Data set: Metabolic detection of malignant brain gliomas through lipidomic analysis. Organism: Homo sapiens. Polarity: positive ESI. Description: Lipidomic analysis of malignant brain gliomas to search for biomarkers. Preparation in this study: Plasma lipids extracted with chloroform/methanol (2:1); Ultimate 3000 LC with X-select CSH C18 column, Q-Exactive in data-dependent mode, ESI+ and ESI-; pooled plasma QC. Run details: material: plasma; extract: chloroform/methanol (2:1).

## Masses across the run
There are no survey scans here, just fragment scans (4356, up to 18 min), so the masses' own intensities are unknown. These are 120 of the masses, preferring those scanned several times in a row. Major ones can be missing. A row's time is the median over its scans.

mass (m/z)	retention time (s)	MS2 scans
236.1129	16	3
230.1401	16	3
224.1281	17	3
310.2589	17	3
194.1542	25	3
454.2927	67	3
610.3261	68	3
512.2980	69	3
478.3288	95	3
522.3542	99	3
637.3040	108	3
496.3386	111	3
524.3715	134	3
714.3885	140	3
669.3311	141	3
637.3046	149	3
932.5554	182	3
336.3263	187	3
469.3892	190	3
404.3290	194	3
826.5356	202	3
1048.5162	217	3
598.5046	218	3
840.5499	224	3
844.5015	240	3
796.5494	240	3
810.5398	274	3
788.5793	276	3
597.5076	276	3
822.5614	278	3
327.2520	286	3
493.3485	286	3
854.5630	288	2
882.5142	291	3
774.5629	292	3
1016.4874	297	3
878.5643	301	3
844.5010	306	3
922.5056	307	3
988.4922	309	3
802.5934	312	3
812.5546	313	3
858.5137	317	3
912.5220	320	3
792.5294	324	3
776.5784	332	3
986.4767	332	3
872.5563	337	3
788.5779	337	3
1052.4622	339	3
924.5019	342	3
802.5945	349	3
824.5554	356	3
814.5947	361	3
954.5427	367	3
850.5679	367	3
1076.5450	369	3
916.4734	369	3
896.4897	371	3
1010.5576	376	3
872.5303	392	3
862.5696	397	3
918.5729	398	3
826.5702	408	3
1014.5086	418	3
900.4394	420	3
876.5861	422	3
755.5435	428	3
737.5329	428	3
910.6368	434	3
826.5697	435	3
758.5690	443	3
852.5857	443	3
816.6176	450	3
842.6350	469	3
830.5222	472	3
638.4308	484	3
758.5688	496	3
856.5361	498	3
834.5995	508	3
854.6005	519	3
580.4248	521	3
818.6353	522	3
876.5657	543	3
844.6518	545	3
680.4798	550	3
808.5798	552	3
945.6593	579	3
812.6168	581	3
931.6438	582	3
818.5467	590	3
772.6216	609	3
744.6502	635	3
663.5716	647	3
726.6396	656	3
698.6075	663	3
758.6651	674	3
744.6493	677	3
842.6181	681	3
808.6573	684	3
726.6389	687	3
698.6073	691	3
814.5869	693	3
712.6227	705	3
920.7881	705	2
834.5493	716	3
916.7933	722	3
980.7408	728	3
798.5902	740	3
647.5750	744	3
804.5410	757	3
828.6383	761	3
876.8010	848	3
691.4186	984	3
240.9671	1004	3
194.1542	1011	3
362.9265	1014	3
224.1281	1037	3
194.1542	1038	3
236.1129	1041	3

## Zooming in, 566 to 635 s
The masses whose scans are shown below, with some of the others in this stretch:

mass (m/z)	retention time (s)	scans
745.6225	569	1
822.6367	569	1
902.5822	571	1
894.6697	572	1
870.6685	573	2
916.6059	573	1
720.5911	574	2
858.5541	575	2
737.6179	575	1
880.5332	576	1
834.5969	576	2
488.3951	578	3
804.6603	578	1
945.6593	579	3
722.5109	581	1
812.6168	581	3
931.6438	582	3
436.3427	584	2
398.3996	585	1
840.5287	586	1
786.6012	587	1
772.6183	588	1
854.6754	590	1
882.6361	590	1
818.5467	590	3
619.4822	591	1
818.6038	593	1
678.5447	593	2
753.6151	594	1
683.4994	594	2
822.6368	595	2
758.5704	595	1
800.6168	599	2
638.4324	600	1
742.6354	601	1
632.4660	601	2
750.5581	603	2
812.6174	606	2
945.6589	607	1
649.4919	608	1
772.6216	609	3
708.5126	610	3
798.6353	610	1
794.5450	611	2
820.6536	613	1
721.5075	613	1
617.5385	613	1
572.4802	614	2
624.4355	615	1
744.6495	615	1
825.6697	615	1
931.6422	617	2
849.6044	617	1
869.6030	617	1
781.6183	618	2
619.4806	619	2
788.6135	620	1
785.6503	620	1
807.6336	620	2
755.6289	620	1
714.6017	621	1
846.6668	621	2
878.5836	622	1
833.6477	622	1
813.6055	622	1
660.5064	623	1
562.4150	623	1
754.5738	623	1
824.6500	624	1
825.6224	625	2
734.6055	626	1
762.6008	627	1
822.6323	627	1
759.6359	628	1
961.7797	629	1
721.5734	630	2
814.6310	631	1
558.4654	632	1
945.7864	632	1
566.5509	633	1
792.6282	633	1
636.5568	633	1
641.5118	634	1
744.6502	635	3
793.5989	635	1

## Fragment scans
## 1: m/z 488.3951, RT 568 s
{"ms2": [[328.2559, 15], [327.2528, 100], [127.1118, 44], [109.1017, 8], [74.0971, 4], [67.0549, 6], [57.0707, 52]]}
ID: Ion formula probably C27H54NO6+.
Peaks: m/z 327.2528 C19H35O4+; m/z 127.1118 C8H15O+; m/z 109.1017 C8H13+; m/z 67.0549 C5H7+; m/z 57.0707 C4H9+

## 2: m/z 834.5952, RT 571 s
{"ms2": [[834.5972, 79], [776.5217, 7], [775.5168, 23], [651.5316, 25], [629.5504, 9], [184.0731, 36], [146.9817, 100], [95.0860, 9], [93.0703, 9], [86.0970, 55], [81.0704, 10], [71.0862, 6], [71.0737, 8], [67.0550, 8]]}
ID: The ion is C46H86NNaO8P+.
Peaks: m/z 834.5972 precursor; m/z 146.9817 C2H5NaO4P+; m/z 95.0860 C7H11+; m/z 93.0703 C7H9+; m/z 86.0970 C5H12N+; m/z 81.0704 C6H9+; m/z 71.0862 C5H11+; m/z 67.0550 C5H7+

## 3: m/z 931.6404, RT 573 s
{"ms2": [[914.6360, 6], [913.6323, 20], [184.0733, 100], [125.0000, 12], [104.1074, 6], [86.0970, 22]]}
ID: Neutral losses: H2O to 913.6323. Low-mass fragments fit 104.1074 C5H14NO+, 86.0970 C5H12N+.

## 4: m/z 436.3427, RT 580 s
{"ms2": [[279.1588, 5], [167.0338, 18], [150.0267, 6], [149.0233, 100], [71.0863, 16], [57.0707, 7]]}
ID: C26H46NO4+; most likely C26H42O4 as [M+NH4]+. No structure assigned. Likely class: Benzene and substituted derivatives.
Peaks: m/z 279.1588 C16H23O4+; m/z 167.0338 C8H7O4+; m/z 149.0233 C8H5O3+; m/z 71.0863 C5H11+; m/z 57.0707 C4H9+
Ranked candidates for C26H42O4 [M+NH4]+: Dinonyl phthalate, CCCCCCCCCOC(=O)c1ccccc1C(=O)OCCCCCCCCC: 11%; Octyl decyl phthalate, CCCCCCCCCCOC(=O)c1ccccc1C(=O)OCCCCCCCC: 5%; 1-O-heptyl 2-O-undecyl benzene-1,2-dicarboxylate, CCCCCCCCCCCOC(=O)c1ccccc1C(=O)OCCCCCCC: 4%; bis(2-ethylheptyl) benzene-1,2-dicarboxylate, CCCCCC(CC)COC(=O)c1ccccc1C(=O)OCC(CC)CCCCC: 3%; not listed: 77%

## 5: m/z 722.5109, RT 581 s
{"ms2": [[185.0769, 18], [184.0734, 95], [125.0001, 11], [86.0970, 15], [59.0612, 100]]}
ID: Level 4: C41H73NO7P+.
Peaks: m/z 125.0001 C2H6O4P+; m/z 86.0970 C5H12N+

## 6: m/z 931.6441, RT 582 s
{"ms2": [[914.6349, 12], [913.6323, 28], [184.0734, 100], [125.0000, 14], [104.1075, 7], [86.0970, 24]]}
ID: Neutral losses: H2O to 913.6323. Low-mass fragments fit 104.1075 C5H14NO+, 86.0970 C5H12N+.

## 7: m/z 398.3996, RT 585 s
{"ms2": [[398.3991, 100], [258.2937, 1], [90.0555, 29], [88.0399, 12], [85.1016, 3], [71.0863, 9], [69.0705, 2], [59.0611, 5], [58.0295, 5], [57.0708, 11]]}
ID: C25H52NO2+; most likely C25H51NO2 as [M+H]+. No structure assigned.
Peaks: m/z 398.3991 precursor; m/z 90.0555 C3H8NO2+; m/z 88.0399 C3H6NO2+; m/z 85.1016 C6H13+; m/z 71.0863 C5H11+; m/z 69.0705 C5H9+; m/z 58.0295 C2H4NO+; m/z 57.0708 C4H9+

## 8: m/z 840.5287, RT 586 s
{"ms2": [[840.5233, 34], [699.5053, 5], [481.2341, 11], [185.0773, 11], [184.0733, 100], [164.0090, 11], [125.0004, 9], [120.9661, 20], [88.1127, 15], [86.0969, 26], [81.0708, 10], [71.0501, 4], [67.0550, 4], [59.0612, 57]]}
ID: Low-mass fragments fit 88.1127 C5H14N+, 86.0969 C5H12N+, 81.0708 C6H9+, 59.0612 C2H7N2+.

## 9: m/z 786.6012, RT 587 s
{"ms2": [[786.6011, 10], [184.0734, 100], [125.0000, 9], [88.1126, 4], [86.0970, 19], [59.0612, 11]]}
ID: [M+H]+ of PC 36:2, C44H84NO8P (rule-based lipid annotation).
Peaks: m/z 786.6011 precursor; m/z 125.0000 C2H6O4P+; m/z 88.1126 C5H14N+; m/z 86.0970 C5H12N+

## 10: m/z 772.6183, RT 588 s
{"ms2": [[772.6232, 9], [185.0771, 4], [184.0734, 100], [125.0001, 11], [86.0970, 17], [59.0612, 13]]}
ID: Level 3: PC O-36:2 | C44H86NO7P | [M+H]+.
Peaks: m/z 772.6232 precursor; m/z 125.0001 C2H6O4P+; m/z 86.0970 C5H12N+

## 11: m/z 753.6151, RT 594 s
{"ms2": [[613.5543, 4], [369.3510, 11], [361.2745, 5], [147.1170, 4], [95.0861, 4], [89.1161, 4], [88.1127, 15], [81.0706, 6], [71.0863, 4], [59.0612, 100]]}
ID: Low-mass fragments fit 88.1127 C5H14N+, 81.0706 C6H9+, 59.0612 C2H7N2+.

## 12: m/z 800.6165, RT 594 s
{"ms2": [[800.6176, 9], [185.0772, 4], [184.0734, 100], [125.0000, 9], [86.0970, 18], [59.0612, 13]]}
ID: The ion is C45H87NO8P+. Likely class: Glycerophospholipids.
Peaks: m/z 800.6176 precursor; m/z 125.0000 C2H6O4P+; m/z 86.0970 C5H12N+

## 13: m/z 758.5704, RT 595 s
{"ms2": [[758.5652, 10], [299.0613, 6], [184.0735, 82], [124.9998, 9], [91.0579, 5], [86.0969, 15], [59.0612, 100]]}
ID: Level 3: PC 34:2 | C42H80NO8P | [M+H]+.
Peaks: m/z 758.5652 precursor; m/z 124.9998 C2H6O4P+; m/z 86.0969 C5H12N+

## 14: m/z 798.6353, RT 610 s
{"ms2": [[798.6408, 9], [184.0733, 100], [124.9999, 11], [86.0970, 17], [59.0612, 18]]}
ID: Lipid: PC O-38:3 (C46H88NO7P, [M+H]+).
Peaks: m/z 798.6408 precursor; m/z 124.9999 C2H6O4P+; m/z 86.0970 C5H12N+

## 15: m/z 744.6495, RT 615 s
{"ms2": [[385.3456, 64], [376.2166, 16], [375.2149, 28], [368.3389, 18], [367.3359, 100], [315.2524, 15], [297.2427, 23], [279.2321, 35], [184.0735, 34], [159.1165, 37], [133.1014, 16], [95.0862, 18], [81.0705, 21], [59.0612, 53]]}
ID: Low-mass fragments fit 133.1014 C10H13+, 95.0862 C7H11+, 81.0705 C6H9+, 59.0612 C2H7N2+.

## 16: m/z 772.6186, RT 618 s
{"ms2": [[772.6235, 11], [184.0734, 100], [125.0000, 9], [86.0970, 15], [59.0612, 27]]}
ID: [M+H]+ of PC O-36:2, C44H86NO7P (rule-based lipid annotation).
Peaks: m/z 772.6235 precursor; m/z 125.0000 C2H6O4P+; m/z 86.0970 C5H12N+

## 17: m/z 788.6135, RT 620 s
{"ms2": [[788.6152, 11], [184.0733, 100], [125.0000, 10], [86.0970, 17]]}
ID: phosphatidylcholine; PC 36:1; C44H86NO8P; [M+H]+.
Peaks: m/z 788.6152 precursor; m/z 125.0000 C2H6O4P+; m/z 86.0970 C5H12N+

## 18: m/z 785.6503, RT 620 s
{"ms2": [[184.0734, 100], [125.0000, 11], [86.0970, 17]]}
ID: [M+H]+ of SM 40:2;O2, C45H89N2O6P (rule-based lipid annotation).
Peaks: m/z 125.0000 C2H6O4P+; m/z 86.0970 C5H12N+

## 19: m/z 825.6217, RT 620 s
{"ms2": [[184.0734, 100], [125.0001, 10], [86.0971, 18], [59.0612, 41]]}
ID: Ion formula probably C47H87NO8P+.

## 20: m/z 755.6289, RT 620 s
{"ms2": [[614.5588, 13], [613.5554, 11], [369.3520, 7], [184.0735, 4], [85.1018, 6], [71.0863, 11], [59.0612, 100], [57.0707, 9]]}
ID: Ion formula probably C47H83N2O5+. Another ion of the same compound would help confirm this.
Peaks: m/z 369.3520 C27H45+; m/z 85.1018 C6H13+; m/z 71.0863 C5H11+; m/z 59.0612 C2H7N2+; m/z 57.0707 C4H9+

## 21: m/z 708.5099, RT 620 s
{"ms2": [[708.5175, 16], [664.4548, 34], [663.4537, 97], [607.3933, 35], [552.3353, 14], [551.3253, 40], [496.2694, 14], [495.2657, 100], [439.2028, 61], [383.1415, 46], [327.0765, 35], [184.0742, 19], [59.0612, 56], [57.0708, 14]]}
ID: Neutral losses: C2H7N to 663.4537. Low-mass fragments fit 59.0612 C2H7N2+, 57.0708 C4H9+.

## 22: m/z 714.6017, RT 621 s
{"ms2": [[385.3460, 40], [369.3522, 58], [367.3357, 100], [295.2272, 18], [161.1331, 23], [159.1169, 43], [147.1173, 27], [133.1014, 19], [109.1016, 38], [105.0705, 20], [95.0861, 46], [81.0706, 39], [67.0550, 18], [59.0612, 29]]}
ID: C45H80NO5+; most likely C45H76O5 as [M+NH4]+. No structure assigned. This scan alone may not settle the call.
Peaks: m/z 385.3460 C27H45O+; m/z 369.3522 C27H45+; m/z 367.3357 C27H43+; m/z 295.2272 C18H31O3+; m/z 161.1331 C12H17+; m/z 159.1169 C12H15+; m/z 147.1173 C11H15+; m/z 133.1014 C10H13+; m/z 109.1016 C8H13+; m/z 105.0705 C8H9+; m/z 95.0861 C7H11+; m/z 81.0706 C6H9+; m/z 67.0550 C5H7+

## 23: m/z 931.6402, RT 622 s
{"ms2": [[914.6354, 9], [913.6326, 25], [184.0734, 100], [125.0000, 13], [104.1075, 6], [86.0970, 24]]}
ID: Neutral losses: H2O to 913.6326. Low-mass fragments fit 104.1075 C5H14NO+, 86.0970 C5H12N+.

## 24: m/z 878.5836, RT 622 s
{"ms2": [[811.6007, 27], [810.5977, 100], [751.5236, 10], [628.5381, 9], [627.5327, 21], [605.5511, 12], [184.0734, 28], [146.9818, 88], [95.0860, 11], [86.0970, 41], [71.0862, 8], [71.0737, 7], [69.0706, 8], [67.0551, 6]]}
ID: Low-mass fragments fit 95.0860 C7H11+, 86.0970 C5H12N+, 71.0862 C5H11+, 69.0706 C5H9+, 67.0551 C5H7+.

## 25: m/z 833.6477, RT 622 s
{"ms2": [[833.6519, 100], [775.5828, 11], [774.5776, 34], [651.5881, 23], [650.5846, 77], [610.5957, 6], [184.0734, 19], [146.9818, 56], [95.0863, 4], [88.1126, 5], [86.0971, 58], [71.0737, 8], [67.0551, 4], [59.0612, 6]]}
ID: C47H91N2NaO6P+; most likely C47H91N2O6P as [M+Na]+. No structure assigned.
Peaks: m/z 833.6519 precursor; m/z 774.5776 C44H82NNaO6P+; m/z 95.0863 C7H11+; m/z 88.1126 C5H14N+; m/z 86.0971 C5H12N+; m/z 67.0551 C5H7+; m/z 59.0612 C2H7N2+

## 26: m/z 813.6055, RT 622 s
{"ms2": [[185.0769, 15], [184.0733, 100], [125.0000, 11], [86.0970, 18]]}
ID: Ion formula probably C45H86N2O8P+. Another ion of the same compound would help confirm this.
Peaks: m/z 125.0000 C2H6O4P+; m/z 86.0970 C5H12N+

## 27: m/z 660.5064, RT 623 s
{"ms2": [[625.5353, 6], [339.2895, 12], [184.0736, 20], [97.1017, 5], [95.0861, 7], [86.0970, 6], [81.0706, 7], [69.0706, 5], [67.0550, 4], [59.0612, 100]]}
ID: Low-mass fragments fit 95.0861 C7H11+, 86.0970 C5H12N+, 81.0706 C6H9+, 69.0706 C5H9+, 59.0612 C2H7N2+.

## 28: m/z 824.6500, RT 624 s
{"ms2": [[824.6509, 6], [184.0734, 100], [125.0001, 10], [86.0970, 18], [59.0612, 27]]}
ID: Lipid: PC O-40:4 (C48H90NO7P, [M+H]+).
Peaks: m/z 824.6509 precursor; m/z 125.0001 C2H6O4P+; m/z 86.0970 C5H12N+

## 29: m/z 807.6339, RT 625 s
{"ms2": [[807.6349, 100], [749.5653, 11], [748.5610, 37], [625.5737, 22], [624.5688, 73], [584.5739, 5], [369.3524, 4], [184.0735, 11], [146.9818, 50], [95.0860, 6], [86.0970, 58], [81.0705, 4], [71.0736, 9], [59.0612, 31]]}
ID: Appears at about the same time as scan 18, and together they fit one molecule, C45H89N2O6P, as [M+H]+ there and [M+Na]+ here. Lipid SM 40:2;O2 (C45H89N2O6P, [M+Na]+); chains and positions are not fixed.
Peaks: m/z 807.6349 precursor; m/z 748.5610 C42H80NNaO6P+; m/z 95.0860 C7H11+; m/z 86.0970 C5H12N+; m/z 81.0705 C6H9+; m/z 59.0612 C2H7N2+

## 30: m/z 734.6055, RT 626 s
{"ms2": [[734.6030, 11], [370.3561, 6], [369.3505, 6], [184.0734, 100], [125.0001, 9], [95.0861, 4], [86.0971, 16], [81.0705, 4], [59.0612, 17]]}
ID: Level 3: PC O-33:0 | C41H84NO7P | [M+H]+.
Peaks: m/z 734.6030 precursor; m/z 369.3505 C27H45+; m/z 125.0001 C2H6O4P+; m/z 95.0861 C7H11+; m/z 86.0971 C5H12N+; m/z 81.0705 C6H9+

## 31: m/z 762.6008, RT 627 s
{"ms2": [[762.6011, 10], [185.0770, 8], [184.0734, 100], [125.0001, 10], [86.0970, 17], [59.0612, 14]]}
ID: Level 3: PC 34:0 | C42H84NO8P | [M+H]+.
Peaks: m/z 762.6011 precursor; m/z 125.0001 C2H6O4P+; m/z 86.0970 C5H12N+

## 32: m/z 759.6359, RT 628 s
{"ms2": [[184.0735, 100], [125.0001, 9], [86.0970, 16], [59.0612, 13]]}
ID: sphingomyelin; SM 38:1;O2; C43H87N2O6P; [M+H]+. Sum composition; the individual chains are not resolved.
Peaks: m/z 125.0001 C2H6O4P+; m/z 86.0970 C5H12N+; m/z 59.0612 C2H7N2+

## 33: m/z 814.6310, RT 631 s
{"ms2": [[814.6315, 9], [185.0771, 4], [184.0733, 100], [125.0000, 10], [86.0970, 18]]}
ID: phosphatidylcholine; PC 38:2; C46H88NO8P; [M+H]+. Only the total of carbons and double bonds is known.
Peaks: m/z 814.6315 precursor; m/z 125.0000 C2H6O4P+; m/z 86.0970 C5H12N+

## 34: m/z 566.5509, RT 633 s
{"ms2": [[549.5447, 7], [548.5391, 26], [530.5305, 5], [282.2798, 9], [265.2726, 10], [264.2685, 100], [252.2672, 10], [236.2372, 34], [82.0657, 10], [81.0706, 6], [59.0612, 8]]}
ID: [M+H]+ of Cer 36:1;O2, C36H71NO3 (rule-based lipid annotation).
Peaks: m/z 548.5391 C36H70NO2+; m/z 530.5305 C36H68NO+; m/z 282.2798 C18H36NO+; m/z 264.2685 C18H34N+; m/z 236.2372 C16H30N+; m/z 82.0657 C5H8N+; m/z 81.0706 C6H9+

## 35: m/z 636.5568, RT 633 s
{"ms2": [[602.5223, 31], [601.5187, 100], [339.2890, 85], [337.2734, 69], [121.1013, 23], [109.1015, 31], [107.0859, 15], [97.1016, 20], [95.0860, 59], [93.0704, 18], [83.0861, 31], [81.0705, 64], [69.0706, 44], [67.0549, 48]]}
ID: The fragments point to diacylglycerol: DG 18:1_18:2, C39H70O5, [M+NH4]+. Chain lengths come from the fragments; sn-positions and double-bond positions are open.
Peaks: m/z 601.5187 C39H69O4+; m/z 339.2890 C21H39O3+; m/z 337.2734 C21H37O3+; m/z 121.1013 C9H13+; m/z 109.1015 C8H13+; m/z 107.0859 C8H11+; m/z 97.1016 C7H13+; m/z 95.0860 C7H11+; m/z 93.0704 C7H9+; m/z 83.0861 C6H11+; m/z 81.0705 C6H9+; m/z 69.0706 C5H9+; m/z 67.0549 C5H7+

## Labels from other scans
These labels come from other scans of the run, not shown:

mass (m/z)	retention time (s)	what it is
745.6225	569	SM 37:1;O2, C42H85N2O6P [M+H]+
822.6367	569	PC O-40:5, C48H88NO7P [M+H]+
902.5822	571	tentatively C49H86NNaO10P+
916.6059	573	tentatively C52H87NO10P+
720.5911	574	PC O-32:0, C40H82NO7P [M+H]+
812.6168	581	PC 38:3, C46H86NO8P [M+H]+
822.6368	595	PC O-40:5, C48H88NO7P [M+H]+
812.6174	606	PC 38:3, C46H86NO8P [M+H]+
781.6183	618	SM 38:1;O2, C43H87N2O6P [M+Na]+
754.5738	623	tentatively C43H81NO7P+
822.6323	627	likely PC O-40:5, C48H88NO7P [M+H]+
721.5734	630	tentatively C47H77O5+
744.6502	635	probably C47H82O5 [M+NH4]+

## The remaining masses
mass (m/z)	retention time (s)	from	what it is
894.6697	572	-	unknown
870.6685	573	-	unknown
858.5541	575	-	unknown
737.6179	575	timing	probably [M+NH4]+ of the molecule that gives 720.5911 (PC O-32:0)
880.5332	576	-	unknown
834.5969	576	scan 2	C46H86NNaO8P+
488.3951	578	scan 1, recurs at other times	tentatively C27H54NO6+ (perhaps background, or a peak's tail)
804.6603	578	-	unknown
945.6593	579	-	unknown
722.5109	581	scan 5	C41H73NO7P+
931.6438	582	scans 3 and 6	unknown
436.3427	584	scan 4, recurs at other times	probably C26H42O4 [M+NH4]+ (perhaps background, or a peak's tail)
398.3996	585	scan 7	probably C25H51NO2 [M+H]+
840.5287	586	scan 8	unknown
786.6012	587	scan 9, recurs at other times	PC 36:2, C44H84NO8P [M+H]+ (perhaps background, or a peak's tail)
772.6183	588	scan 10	PC O-36:2, C44H86NO7P [M+H]+
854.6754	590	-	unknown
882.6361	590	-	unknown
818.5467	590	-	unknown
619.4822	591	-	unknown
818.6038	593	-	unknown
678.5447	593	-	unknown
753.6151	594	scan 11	unknown
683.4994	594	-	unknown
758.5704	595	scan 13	PC 34:2, C42H80NO8P [M+H]+
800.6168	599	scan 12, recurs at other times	C45H87NO8P+ (perhaps background, or a peak's tail)
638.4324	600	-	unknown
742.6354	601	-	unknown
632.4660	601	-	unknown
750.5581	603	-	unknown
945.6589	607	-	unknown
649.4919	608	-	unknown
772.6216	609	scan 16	PC O-36:2, C44H86NO7P [M+H]+
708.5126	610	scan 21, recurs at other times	unknown (perhaps background, or a peak's tail)
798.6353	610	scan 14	PC O-38:3, C46H88NO7P [M+H]+
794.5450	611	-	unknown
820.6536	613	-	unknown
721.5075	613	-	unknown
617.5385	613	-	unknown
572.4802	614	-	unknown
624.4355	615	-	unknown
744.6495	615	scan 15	unknown
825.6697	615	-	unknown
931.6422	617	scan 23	unknown
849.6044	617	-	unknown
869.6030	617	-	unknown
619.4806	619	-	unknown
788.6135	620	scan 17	PC 36:1, C44H86NO8P [M+H]+
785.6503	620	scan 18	SM 40:2;O2, C45H89N2O6P [M+H]+
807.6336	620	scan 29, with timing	probably [M+Na]+ of the molecule that gives 785.6503 (SM 40:2;O2)
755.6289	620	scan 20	tentatively C47H83N2O5+
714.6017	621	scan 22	probably C45H76O5 [M+NH4]+
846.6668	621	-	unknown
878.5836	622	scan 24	unknown
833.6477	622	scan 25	probably C47H91N2O6P [M+Na]+
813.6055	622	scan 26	tentatively C45H86N2O8P+
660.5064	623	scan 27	unknown
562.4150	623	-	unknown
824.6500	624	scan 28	PC O-40:4, C48H90NO7P [M+H]+
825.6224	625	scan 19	perhaps an isotope peak of C47H87NO8P+
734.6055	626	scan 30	PC O-33:0, C41H84NO7P [M+H]+
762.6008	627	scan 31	PC 34:0, C42H84NO8P [M+H]+
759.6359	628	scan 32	SM 38:1;O2, C43H87N2O6P [M+H]+
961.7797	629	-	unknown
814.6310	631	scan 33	PC 38:2, C46H88NO8P [M+H]+
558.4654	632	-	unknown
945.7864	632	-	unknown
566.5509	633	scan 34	Cer 36:1;O2, C36H71NO3 [M+H]+
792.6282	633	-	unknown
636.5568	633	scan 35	DG 18:1_18:2, C39H70O5 [M+NH4]+
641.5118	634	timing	probably [M+Na]+ of the molecule that gives 636.5568 (DG 18:1_18:2)
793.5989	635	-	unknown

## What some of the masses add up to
- At 574 s, 2 masses probably come from one molecule, PC O-32:0 (C40H82NO7P): 720.5911 [M+H]+ and 737.6179 [M+NH4]+.
- At 620 s, 2 masses probably come from one molecule, SM 40:2;O2 (C45H89N2O6P): 785.6503 [M+H]+ and 807.6336 [M+Na]+.
- At 633 s, 2 masses probably come from one molecule, DG 18:1_18:2 (C39H70O5): 636.5568 [M+NH4]+ and 641.5118 [M+Na]+.